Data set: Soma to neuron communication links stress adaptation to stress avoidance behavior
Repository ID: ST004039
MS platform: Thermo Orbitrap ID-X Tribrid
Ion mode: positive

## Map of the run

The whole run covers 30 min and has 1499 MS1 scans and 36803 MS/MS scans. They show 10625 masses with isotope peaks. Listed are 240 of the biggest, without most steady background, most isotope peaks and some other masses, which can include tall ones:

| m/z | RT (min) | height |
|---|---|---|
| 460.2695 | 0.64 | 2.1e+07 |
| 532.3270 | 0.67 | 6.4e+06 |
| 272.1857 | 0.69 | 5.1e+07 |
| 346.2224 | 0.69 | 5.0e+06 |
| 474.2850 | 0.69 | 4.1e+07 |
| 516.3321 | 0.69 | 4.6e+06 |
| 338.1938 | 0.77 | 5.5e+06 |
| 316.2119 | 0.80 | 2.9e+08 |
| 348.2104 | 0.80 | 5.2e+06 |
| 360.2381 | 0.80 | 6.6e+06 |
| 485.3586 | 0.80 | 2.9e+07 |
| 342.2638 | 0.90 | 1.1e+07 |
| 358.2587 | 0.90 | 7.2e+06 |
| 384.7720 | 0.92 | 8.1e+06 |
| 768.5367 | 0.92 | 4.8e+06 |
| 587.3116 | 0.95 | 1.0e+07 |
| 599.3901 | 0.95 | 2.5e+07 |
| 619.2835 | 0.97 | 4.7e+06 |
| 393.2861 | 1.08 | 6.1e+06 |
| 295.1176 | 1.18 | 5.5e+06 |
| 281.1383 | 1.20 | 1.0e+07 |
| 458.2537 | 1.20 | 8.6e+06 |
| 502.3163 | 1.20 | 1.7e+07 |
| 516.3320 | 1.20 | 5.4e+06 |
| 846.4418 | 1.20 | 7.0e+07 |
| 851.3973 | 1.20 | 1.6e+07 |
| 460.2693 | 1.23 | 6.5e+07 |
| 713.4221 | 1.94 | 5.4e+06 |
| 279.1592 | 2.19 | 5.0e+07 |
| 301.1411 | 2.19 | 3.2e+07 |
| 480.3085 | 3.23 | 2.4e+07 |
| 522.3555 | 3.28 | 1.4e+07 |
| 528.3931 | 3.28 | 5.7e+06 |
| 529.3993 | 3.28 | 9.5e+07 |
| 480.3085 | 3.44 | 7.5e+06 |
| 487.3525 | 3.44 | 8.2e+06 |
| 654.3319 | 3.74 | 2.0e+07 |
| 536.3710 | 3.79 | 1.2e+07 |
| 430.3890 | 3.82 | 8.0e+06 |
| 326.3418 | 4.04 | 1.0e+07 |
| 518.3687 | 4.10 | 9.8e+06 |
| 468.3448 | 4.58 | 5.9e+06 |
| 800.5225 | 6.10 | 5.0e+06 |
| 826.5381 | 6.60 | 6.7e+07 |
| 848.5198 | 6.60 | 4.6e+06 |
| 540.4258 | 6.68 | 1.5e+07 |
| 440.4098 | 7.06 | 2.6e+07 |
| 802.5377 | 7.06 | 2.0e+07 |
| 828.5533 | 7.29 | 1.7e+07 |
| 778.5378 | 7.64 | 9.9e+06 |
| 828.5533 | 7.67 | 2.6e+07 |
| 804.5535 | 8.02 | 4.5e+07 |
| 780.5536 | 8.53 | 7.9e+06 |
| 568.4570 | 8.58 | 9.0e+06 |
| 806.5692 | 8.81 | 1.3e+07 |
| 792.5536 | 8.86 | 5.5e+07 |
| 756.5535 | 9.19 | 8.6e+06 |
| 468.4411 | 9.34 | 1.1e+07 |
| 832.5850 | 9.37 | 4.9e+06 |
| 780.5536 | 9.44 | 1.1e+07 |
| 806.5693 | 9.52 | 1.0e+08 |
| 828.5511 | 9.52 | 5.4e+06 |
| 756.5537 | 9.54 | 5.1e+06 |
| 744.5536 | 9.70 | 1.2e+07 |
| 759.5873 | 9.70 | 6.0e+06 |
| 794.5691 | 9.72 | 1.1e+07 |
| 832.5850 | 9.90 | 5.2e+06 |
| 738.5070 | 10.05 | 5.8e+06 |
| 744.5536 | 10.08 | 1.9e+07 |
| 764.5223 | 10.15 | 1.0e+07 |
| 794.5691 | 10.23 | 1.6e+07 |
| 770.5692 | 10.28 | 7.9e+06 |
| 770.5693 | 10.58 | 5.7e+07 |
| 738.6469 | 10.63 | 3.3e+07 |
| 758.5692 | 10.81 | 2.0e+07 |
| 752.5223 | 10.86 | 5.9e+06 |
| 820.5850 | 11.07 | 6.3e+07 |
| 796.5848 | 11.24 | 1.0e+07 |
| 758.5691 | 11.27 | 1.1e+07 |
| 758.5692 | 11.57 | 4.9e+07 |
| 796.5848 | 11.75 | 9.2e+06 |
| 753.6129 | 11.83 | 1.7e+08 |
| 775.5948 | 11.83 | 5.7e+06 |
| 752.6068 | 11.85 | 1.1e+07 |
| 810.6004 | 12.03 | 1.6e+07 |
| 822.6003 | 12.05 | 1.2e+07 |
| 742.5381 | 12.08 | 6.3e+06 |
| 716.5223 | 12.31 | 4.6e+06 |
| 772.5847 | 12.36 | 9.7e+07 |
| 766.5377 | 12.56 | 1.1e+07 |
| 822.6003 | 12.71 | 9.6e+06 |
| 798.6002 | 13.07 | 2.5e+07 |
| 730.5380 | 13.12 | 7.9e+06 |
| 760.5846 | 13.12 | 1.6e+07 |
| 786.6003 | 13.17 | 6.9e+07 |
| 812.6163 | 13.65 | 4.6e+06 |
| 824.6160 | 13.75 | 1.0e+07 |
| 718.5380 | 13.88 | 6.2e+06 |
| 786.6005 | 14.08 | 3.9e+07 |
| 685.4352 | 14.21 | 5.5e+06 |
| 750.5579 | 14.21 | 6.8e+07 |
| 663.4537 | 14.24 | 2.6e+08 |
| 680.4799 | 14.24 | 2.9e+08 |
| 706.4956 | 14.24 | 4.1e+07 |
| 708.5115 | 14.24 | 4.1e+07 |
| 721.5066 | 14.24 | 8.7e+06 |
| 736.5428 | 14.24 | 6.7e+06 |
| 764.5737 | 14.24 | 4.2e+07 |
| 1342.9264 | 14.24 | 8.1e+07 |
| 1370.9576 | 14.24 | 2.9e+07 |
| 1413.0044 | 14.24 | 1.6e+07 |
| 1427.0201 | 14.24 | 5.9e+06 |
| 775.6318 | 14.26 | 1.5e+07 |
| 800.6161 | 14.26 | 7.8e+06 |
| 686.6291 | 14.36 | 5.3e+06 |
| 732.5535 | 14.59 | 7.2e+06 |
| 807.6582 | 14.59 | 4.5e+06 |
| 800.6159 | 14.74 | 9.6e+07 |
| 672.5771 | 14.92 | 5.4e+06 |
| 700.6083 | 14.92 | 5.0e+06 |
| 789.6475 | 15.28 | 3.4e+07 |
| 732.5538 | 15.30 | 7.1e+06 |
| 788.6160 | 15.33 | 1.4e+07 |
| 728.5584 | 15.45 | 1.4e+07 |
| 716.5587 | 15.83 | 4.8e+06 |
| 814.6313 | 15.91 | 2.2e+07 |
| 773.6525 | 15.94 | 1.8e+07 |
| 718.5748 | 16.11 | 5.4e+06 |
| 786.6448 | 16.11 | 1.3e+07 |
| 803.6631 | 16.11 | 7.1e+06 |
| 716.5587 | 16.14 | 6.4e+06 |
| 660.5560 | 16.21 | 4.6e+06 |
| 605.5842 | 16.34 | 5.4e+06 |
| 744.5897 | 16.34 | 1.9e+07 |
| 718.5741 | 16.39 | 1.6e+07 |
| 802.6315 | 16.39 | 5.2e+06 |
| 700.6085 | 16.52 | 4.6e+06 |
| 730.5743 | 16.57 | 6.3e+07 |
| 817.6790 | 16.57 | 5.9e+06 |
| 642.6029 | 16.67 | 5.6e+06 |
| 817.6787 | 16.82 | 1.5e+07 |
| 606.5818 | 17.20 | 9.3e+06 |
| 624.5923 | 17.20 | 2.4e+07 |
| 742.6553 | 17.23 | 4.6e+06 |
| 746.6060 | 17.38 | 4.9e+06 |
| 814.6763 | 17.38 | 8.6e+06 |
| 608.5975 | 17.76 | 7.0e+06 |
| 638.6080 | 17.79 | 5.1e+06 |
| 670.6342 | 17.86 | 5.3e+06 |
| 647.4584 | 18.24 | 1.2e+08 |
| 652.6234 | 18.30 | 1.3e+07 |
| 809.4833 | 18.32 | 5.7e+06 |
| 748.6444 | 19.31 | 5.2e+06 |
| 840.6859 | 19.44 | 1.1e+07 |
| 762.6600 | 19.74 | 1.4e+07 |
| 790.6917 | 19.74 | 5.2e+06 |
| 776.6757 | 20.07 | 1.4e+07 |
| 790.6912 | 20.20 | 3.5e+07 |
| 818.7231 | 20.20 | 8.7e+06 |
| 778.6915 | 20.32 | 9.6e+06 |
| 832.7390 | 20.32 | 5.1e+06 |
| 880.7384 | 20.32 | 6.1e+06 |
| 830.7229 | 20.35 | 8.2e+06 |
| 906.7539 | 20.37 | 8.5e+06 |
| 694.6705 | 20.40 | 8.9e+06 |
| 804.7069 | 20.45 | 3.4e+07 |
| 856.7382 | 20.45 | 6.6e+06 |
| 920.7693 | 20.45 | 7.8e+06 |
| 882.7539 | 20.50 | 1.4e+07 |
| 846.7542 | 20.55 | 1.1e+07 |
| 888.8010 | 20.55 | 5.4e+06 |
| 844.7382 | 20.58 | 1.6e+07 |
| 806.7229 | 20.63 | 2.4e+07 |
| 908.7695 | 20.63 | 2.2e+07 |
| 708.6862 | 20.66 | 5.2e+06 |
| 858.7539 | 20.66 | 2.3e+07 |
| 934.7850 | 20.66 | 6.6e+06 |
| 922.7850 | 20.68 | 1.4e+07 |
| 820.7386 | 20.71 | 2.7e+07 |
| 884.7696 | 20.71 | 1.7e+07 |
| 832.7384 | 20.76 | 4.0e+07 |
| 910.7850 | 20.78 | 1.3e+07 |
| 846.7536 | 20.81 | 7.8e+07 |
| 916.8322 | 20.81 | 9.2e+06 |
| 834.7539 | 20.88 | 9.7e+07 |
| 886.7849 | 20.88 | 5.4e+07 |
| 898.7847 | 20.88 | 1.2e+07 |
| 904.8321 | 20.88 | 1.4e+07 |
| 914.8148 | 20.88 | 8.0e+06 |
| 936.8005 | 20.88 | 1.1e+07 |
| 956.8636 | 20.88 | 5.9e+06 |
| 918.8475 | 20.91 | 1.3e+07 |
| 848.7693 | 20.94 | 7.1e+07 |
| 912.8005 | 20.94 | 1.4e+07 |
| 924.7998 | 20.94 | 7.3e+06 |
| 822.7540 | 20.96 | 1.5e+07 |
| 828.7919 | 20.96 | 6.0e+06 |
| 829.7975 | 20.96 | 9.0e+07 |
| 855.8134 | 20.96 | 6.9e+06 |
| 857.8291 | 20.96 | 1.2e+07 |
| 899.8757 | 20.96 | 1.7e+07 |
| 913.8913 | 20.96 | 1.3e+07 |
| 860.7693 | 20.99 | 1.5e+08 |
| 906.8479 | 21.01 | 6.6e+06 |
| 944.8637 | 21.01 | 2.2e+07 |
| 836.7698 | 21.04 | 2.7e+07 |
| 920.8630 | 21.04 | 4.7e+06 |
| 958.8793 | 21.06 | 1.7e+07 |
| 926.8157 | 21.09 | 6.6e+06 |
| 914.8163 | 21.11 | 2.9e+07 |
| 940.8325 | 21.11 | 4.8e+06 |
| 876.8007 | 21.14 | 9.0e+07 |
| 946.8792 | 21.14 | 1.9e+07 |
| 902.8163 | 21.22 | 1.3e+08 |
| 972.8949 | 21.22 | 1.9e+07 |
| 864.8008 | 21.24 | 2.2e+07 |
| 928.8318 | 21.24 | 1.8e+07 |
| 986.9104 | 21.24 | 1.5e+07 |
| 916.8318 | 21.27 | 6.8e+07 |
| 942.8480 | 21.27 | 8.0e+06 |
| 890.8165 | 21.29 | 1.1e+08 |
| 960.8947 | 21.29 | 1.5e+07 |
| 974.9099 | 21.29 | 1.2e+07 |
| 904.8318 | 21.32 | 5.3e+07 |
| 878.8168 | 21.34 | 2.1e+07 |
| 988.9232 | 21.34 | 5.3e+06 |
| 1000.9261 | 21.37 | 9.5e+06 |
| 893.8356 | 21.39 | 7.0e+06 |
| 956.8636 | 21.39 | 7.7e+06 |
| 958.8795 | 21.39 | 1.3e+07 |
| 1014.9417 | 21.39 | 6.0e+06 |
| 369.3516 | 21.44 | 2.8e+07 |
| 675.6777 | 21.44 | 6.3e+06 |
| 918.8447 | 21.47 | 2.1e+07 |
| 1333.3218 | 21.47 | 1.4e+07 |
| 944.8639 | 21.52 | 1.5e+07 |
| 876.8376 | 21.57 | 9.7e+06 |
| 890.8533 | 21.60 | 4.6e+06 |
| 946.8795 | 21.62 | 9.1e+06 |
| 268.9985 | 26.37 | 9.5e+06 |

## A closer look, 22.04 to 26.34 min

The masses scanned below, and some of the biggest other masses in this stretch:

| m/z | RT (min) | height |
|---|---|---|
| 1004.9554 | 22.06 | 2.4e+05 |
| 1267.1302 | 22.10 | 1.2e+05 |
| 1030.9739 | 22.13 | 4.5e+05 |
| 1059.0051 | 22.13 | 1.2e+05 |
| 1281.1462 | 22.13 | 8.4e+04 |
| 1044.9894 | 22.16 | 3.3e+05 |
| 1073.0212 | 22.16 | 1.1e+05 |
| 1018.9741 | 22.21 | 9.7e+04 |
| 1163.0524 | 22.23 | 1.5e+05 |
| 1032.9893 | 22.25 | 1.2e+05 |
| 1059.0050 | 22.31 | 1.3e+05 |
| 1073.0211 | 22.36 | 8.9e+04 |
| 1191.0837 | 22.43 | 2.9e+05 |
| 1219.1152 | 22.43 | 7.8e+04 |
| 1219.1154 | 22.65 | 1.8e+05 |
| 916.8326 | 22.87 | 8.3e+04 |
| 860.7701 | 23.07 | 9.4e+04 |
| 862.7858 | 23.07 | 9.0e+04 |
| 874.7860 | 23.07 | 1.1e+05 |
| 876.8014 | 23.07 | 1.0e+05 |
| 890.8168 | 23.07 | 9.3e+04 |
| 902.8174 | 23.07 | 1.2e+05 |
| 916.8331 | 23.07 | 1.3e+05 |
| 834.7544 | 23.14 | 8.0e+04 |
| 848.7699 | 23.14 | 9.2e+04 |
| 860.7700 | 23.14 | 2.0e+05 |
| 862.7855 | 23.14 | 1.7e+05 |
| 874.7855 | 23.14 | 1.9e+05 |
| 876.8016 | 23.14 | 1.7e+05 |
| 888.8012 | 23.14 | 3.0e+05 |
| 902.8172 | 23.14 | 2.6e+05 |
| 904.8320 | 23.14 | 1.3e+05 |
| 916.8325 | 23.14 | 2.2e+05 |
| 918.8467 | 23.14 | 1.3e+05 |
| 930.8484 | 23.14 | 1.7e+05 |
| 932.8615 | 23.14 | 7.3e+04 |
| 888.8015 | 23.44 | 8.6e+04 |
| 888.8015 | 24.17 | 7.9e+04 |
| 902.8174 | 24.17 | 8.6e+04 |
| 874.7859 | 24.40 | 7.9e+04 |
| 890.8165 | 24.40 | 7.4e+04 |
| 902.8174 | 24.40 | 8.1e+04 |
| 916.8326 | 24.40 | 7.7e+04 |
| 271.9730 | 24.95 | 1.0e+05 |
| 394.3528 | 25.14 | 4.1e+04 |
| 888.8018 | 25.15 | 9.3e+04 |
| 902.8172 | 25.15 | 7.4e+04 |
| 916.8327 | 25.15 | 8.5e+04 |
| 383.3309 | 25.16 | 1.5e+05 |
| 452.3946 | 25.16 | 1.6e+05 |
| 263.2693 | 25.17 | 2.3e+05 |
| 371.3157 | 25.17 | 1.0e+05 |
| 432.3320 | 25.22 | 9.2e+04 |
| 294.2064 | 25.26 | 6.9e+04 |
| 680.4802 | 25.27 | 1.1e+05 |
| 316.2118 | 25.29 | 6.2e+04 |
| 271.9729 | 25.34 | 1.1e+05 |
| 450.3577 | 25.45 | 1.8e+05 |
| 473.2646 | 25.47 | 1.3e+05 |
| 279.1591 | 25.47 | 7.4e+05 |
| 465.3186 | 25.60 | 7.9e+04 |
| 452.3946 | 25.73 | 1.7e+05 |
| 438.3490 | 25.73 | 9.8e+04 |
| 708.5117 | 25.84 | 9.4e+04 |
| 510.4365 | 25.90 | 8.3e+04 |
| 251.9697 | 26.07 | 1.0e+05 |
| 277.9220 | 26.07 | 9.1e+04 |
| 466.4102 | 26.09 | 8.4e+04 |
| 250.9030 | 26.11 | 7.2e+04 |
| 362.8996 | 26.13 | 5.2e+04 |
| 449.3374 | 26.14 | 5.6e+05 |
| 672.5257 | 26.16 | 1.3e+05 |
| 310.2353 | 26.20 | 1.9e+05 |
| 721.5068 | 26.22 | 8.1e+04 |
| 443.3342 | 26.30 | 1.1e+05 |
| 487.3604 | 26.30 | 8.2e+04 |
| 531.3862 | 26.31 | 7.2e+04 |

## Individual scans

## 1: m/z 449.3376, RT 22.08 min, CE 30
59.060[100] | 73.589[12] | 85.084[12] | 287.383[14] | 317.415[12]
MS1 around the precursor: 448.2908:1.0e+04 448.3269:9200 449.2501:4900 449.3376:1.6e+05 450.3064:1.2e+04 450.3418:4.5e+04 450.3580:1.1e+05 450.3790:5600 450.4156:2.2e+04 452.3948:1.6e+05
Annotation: Best ion formula, uncertain: C26H45N2O4+. A better scan would help confirm this.
Assigned peaks: 59.060: C2H7N2+

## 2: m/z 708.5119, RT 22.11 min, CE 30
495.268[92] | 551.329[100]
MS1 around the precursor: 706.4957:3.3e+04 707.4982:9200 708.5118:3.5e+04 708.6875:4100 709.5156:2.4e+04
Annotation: Best ion formula, uncertain: C49H67NNaO+. A better scan would help confirm this.

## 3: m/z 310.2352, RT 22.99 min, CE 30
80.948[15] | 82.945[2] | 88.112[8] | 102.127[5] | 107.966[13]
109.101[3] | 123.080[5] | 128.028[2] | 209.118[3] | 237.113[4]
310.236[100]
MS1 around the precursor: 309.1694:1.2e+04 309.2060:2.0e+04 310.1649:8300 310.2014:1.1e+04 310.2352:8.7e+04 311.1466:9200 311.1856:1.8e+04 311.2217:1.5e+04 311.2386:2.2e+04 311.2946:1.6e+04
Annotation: Composition C16H33NNaO3+; not identified further. This ion alone may not settle the call.

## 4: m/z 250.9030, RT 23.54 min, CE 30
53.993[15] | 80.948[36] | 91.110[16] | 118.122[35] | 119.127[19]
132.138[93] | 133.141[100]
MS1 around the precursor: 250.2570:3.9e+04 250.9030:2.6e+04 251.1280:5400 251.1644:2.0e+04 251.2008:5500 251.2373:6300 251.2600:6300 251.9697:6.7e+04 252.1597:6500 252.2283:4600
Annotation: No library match. No confident formula. The spectrum may be mixed.

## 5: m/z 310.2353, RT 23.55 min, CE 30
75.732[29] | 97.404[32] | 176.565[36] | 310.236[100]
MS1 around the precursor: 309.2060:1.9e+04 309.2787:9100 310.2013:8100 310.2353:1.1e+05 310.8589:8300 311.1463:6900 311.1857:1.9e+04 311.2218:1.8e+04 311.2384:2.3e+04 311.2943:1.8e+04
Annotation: Composition C16H33NNaO3+; not identified further. This ion alone may not settle the call.

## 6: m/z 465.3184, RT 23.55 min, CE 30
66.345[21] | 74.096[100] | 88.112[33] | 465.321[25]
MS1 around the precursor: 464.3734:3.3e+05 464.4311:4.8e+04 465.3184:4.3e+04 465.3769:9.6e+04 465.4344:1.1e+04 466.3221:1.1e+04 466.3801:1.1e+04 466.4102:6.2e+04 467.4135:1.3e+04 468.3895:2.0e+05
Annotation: Composition C25H46NaO6+; not identified further. This ion alone may not settle the call. Much of the strong signal is not assigned to this ion. The spectrum may be mixed.

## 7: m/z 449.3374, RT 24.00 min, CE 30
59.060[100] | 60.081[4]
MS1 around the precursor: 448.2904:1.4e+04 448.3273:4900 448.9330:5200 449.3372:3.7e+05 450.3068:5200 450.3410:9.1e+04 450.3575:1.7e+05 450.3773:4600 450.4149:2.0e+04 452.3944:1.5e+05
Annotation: Best ion formula, uncertain: C26H45N2O4+. A better scan would help confirm this.
Assigned peaks: 59.060: C2H7N2+

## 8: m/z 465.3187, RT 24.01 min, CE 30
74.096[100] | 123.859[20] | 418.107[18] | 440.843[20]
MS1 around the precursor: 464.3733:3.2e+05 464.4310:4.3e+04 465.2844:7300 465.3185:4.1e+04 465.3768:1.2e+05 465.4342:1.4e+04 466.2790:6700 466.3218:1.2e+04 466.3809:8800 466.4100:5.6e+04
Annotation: Composition C25H46NaO6+; not identified further. This ion alone may not settle the call. Much of the strong signal is not assigned to this ion. The spectrum may be mixed.

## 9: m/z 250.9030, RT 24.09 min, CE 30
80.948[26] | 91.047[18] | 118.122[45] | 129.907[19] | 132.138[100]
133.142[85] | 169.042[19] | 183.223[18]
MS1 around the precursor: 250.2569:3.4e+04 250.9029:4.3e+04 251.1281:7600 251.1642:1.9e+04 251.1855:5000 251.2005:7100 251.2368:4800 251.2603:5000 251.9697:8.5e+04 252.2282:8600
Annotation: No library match. No confident formula. The spectrum may be mixed.

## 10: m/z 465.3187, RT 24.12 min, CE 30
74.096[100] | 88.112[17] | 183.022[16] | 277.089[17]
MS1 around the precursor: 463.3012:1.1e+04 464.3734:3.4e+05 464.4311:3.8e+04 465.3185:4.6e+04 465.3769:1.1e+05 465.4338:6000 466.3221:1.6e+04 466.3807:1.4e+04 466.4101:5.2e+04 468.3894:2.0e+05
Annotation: Best ion formula, uncertain: C25H46NaO6+. This ion alone may not settle the call. Much of the strong signal is not assigned to this ion. The spectrum may be mixed.

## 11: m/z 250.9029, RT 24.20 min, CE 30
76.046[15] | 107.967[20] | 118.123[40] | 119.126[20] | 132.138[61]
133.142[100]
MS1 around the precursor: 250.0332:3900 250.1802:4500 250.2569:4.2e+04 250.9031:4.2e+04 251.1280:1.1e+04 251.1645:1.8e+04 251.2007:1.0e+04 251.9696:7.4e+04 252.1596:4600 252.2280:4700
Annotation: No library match. No confident formula. The spectrum may be mixed.

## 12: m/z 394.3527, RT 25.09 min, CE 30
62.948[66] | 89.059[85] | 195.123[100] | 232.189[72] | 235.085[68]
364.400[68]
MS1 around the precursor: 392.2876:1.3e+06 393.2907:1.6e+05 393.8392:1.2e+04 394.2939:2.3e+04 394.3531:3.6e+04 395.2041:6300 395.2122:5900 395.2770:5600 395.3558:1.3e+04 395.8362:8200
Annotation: Best ion formula, uncertain: C21H48NO5+. Much of the strong signal is not assigned to this ion. The spectrum may be mixed.

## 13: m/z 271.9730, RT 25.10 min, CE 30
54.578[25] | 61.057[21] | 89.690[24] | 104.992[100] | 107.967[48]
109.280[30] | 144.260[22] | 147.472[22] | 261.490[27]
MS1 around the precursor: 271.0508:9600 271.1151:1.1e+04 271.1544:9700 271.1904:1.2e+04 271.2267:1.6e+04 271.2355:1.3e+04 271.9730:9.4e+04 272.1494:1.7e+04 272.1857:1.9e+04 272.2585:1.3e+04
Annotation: Reads as salt cluster ion (C4H6NO7Na4+).

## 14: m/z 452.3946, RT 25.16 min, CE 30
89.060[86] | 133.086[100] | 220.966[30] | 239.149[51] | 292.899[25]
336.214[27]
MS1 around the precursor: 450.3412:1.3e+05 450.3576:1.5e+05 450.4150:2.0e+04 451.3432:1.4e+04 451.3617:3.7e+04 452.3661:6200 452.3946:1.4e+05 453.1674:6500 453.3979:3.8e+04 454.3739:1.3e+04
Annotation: Ion C24H54NO6+, likely [M+NH4]+ of C24H50O6; structure open. Class: Organooxygen compounds.
Assigned peaks: 239.149: C10H23O6+

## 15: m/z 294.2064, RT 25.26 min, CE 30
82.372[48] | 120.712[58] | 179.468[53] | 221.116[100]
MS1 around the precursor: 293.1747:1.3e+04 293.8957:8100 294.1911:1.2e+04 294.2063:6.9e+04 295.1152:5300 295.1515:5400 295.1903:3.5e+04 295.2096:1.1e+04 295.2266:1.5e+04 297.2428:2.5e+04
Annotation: Composition C17H28NO3+; not identified further. A better scan would help confirm this. Much of the strong signal is not assigned to this ion.

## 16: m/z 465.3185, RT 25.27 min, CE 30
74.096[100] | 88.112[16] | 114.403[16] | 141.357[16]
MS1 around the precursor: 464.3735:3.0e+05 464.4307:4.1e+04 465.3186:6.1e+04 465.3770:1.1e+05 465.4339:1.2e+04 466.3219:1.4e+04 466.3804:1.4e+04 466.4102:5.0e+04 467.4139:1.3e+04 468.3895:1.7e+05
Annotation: Composition C25H46NaO6+; not identified further. This ion alone may not settle the call. Much of the strong signal is not assigned to this ion. The spectrum may be mixed.

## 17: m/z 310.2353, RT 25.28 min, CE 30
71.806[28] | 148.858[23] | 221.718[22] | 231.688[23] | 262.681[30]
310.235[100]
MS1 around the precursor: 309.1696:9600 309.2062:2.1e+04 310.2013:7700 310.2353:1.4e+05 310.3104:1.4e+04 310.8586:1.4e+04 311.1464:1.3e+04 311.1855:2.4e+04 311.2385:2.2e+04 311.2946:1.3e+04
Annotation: Composition C16H33NNaO3+; not identified further. This ion alone may not settle the call. Much of the strong signal is not assigned to this ion.

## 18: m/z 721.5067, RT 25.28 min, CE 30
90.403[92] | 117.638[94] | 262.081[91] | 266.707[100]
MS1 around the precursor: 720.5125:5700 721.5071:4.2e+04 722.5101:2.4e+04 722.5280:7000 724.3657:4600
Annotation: Best ion formula, uncertain: C36H74NaO12+. This ion alone may not settle the call. Much of the strong signal is not assigned to this ion.

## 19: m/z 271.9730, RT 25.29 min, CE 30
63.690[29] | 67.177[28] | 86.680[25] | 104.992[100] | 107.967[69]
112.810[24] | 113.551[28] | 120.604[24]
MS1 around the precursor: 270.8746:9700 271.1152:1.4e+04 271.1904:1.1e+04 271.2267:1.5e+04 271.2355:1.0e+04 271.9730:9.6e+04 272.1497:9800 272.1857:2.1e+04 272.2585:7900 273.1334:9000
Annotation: Reads as salt cluster ion (C4H6NO7Na4+).

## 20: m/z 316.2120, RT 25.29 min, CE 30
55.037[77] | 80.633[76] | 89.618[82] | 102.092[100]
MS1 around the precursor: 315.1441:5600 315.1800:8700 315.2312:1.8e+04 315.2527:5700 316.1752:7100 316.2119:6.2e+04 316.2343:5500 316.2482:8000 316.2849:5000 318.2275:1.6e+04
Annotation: Best ion formula, uncertain: C16H30NO5+. A better scan would help confirm this. Much of the strong signal is not assigned to this ion.

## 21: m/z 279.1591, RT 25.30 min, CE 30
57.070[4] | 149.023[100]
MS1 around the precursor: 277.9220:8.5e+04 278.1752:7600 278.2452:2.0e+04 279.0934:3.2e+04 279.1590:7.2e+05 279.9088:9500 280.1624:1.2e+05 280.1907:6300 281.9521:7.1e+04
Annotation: [M+H]+ of C16H22O4; best candidate, uncertain: MEHP, CCCCC(CC)COC(=O)c1ccccc1C(=O)O. Class: Benzene and substituted derivatives.
Structure candidates for C16H22O4 [M+H]+, most likely first: 66% MEHP, CCCCC(CC)COC(=O)c1ccccc1C(=O)O; 4% Octyl hydrogen phthalate, CCCCCCCCOC(=O)c1ccccc1C(=O)O; 30% other
Assigned peaks: 149.023: C8H5O3+ loss of C8H18O; 57.070: C4H9+

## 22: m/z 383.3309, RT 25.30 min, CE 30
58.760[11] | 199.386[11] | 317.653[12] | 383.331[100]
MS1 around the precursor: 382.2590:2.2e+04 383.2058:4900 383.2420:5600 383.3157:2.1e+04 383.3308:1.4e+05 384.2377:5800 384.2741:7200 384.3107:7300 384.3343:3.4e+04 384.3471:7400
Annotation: Best ion formula, uncertain: C27H43O+. A better scan would help confirm this.

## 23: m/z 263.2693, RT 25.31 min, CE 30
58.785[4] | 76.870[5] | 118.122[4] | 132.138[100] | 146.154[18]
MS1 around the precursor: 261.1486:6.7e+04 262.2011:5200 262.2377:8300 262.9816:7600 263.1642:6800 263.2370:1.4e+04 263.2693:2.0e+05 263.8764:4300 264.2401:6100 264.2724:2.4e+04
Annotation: Best ion formula, uncertain: C14H35N2O2+. A better scan would help confirm this.
Assigned peaks: 146.154: C8H20NO+ loss of C6H15NO; 132.138: C7H18NO+ loss of C7H17NO

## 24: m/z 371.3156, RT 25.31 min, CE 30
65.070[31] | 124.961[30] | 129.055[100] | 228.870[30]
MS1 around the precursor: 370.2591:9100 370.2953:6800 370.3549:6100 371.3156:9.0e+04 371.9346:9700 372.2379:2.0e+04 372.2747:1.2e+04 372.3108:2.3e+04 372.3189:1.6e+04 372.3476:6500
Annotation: Best ion formula, uncertain: C22H43O4+.
Assigned peaks: 129.055: C6H9O3+

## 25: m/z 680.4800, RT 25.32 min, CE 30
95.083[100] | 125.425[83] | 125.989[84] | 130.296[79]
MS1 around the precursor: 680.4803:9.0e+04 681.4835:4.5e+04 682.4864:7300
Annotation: Composition C42H67NO4P+; not identified further. This ion alone may not settle the call. Much of the strong signal is not assigned to this ion.

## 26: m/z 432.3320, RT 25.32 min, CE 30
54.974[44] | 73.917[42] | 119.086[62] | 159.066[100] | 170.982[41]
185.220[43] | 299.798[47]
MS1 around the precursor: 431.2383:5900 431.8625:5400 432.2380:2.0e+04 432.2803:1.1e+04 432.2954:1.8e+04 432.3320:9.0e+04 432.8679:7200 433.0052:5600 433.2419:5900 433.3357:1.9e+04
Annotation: Composition C23H46NO6+; not identified further. A better scan would help confirm this. Much of the strong signal is not assigned to this ion.

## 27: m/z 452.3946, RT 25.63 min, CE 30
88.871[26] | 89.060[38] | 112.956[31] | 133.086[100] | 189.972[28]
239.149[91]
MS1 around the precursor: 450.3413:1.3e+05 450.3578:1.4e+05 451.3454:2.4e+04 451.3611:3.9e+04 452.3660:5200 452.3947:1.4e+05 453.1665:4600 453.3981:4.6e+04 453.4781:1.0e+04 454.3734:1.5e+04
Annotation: Ion C24H54NO6+, likely [M+NH4]+ of C24H50O6; structure open. Class: Organooxygen compounds.
Assigned peaks: 239.149: C10H23O6+

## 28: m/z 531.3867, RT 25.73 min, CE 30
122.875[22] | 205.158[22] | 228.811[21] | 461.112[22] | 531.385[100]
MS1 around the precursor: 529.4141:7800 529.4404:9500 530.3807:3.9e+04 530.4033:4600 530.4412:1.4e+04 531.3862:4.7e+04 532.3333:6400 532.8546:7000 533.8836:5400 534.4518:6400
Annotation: Composition C27H56NaO8+; not identified further. This ion alone may not settle the call.

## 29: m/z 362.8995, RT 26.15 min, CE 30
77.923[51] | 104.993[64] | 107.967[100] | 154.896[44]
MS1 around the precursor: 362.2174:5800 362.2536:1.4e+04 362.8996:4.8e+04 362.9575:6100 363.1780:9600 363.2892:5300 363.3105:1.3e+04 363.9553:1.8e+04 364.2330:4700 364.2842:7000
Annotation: Likely inorganic or metal-containing ion. The spectrum may be mixed.

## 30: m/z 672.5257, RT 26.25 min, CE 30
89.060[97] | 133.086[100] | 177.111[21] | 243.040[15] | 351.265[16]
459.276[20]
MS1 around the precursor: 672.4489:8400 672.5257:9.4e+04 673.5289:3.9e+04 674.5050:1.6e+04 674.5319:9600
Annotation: Ion C34H74NO11+, likely [M+NH4]+ of C34H70O11; structure open. Class: Organooxygen compounds.
Structure candidates for C34H70O11 [M+NH4]+, most likely first: 28% CCCCCCCCCCCCCCOCCOCCOCCOCCOCCOCCOCCOCCOCCOCCO; 5% CCCCCCCCCCCCC(C)OCCOCCOCCOCCOCCOCCOCCOCCOCCOCCO (in silico); 67% other
Assigned peaks: 177.111: C8H17O4+; 133.086: C6H13O3+; 89.060: C4H9O2+

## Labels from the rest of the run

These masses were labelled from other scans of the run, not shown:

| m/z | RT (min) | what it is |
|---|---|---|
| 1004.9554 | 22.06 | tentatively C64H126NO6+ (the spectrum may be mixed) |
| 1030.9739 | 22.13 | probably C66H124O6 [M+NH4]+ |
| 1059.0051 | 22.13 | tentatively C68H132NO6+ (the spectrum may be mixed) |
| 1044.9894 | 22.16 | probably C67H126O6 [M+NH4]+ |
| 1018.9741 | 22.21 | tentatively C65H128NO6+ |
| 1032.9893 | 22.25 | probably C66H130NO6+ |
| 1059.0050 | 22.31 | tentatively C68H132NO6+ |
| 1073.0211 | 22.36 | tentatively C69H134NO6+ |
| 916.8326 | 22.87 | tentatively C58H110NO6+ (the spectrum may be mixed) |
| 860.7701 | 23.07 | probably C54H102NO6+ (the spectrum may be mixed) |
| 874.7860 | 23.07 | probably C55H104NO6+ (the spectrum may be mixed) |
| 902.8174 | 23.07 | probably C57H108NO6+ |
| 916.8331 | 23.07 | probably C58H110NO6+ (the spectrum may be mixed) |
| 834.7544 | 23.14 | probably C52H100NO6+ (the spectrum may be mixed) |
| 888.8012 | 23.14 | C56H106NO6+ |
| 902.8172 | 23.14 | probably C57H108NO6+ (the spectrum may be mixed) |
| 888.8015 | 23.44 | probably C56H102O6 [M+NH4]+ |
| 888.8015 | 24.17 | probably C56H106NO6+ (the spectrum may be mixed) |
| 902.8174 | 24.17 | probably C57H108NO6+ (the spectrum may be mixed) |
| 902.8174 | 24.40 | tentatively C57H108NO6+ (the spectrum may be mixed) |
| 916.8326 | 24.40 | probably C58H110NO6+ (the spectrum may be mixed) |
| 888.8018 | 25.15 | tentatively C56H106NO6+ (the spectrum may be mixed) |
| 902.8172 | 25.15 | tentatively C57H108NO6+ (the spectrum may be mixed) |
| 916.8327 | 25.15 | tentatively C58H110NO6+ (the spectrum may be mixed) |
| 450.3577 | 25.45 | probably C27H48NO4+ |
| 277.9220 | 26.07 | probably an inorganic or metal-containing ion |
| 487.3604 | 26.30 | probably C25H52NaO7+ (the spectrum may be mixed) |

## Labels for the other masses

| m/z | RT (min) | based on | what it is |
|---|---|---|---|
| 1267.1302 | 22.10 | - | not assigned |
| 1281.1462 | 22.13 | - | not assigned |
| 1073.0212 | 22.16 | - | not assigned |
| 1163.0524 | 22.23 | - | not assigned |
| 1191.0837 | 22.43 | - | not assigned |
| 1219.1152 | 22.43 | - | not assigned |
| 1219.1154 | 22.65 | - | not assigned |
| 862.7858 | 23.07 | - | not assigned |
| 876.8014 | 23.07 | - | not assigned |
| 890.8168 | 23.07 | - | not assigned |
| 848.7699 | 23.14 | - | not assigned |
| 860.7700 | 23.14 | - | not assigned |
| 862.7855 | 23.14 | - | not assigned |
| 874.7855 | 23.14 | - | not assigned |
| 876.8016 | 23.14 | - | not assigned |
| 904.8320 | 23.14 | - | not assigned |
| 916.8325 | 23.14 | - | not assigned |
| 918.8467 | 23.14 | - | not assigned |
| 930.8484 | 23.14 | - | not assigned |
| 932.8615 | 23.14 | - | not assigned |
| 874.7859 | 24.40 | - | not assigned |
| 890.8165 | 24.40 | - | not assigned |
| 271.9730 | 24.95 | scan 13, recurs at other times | probably a salt cluster ion (perhaps background, or a peak's tail) |
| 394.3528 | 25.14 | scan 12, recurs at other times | tentatively C21H48NO5+ (the spectrum may be mixed) (perhaps background, or a peak's tail) |
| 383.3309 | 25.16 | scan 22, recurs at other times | tentatively C27H43O+ (perhaps background, or a peak's tail) |
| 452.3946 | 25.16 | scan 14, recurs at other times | probably C24H50O6 [M+NH4]+ (perhaps background, or a peak's tail) |
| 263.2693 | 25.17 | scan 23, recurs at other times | tentatively C14H35N2O2+ (perhaps background, or a peak's tail) |
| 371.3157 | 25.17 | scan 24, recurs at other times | tentatively C22H43O4+ (perhaps background, or a peak's tail) |
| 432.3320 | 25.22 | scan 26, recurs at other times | probably C23H46NO6+ (the spectrum may be mixed) (perhaps background, or a peak's tail) |
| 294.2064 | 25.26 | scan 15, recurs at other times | probably C17H28NO3+ (the spectrum may be mixed) (perhaps background, or a peak's tail) |
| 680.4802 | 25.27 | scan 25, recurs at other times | probably C42H67NO4P+ (the spectrum may be mixed) (perhaps background, or a peak's tail) |
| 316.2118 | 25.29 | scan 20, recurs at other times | tentatively C16H30NO5+ (the spectrum may be mixed) (perhaps background, or a peak's tail) |
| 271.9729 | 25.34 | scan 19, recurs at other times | probably a salt cluster ion (perhaps background, or a peak's tail) |
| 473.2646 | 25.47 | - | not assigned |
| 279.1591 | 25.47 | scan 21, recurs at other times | tentatively MEHP, C16H22O4 [M+H]+, usually a lab contaminant (perhaps background, or a peak's tail) |
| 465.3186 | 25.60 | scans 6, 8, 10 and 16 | probably C25H46NaO6+ (the spectrum may be mixed) |
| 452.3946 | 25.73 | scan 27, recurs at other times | probably C24H50O6 [M+NH4]+ (perhaps background, or a peak's tail) |
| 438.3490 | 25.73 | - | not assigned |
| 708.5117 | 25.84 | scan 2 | tentatively C49H67NNaO+ |
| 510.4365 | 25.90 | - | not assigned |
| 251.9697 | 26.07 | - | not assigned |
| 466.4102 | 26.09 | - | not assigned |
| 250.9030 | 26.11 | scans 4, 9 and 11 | not assigned |
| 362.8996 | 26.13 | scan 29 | probably an inorganic or metal-containing ion |
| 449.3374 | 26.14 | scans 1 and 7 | tentatively C26H45N2O4+ |
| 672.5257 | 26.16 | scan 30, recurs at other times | probably C34H70O11 [M+NH4]+ (perhaps background, or a peak's tail) |
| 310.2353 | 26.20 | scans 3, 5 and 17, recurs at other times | probably C16H33NNaO3+ (perhaps background, or a peak's tail) |
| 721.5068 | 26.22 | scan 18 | tentatively C36H74NaO12+ (the spectrum may be mixed) |
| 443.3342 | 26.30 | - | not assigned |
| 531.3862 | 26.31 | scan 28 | probably C27H56NaO8+ |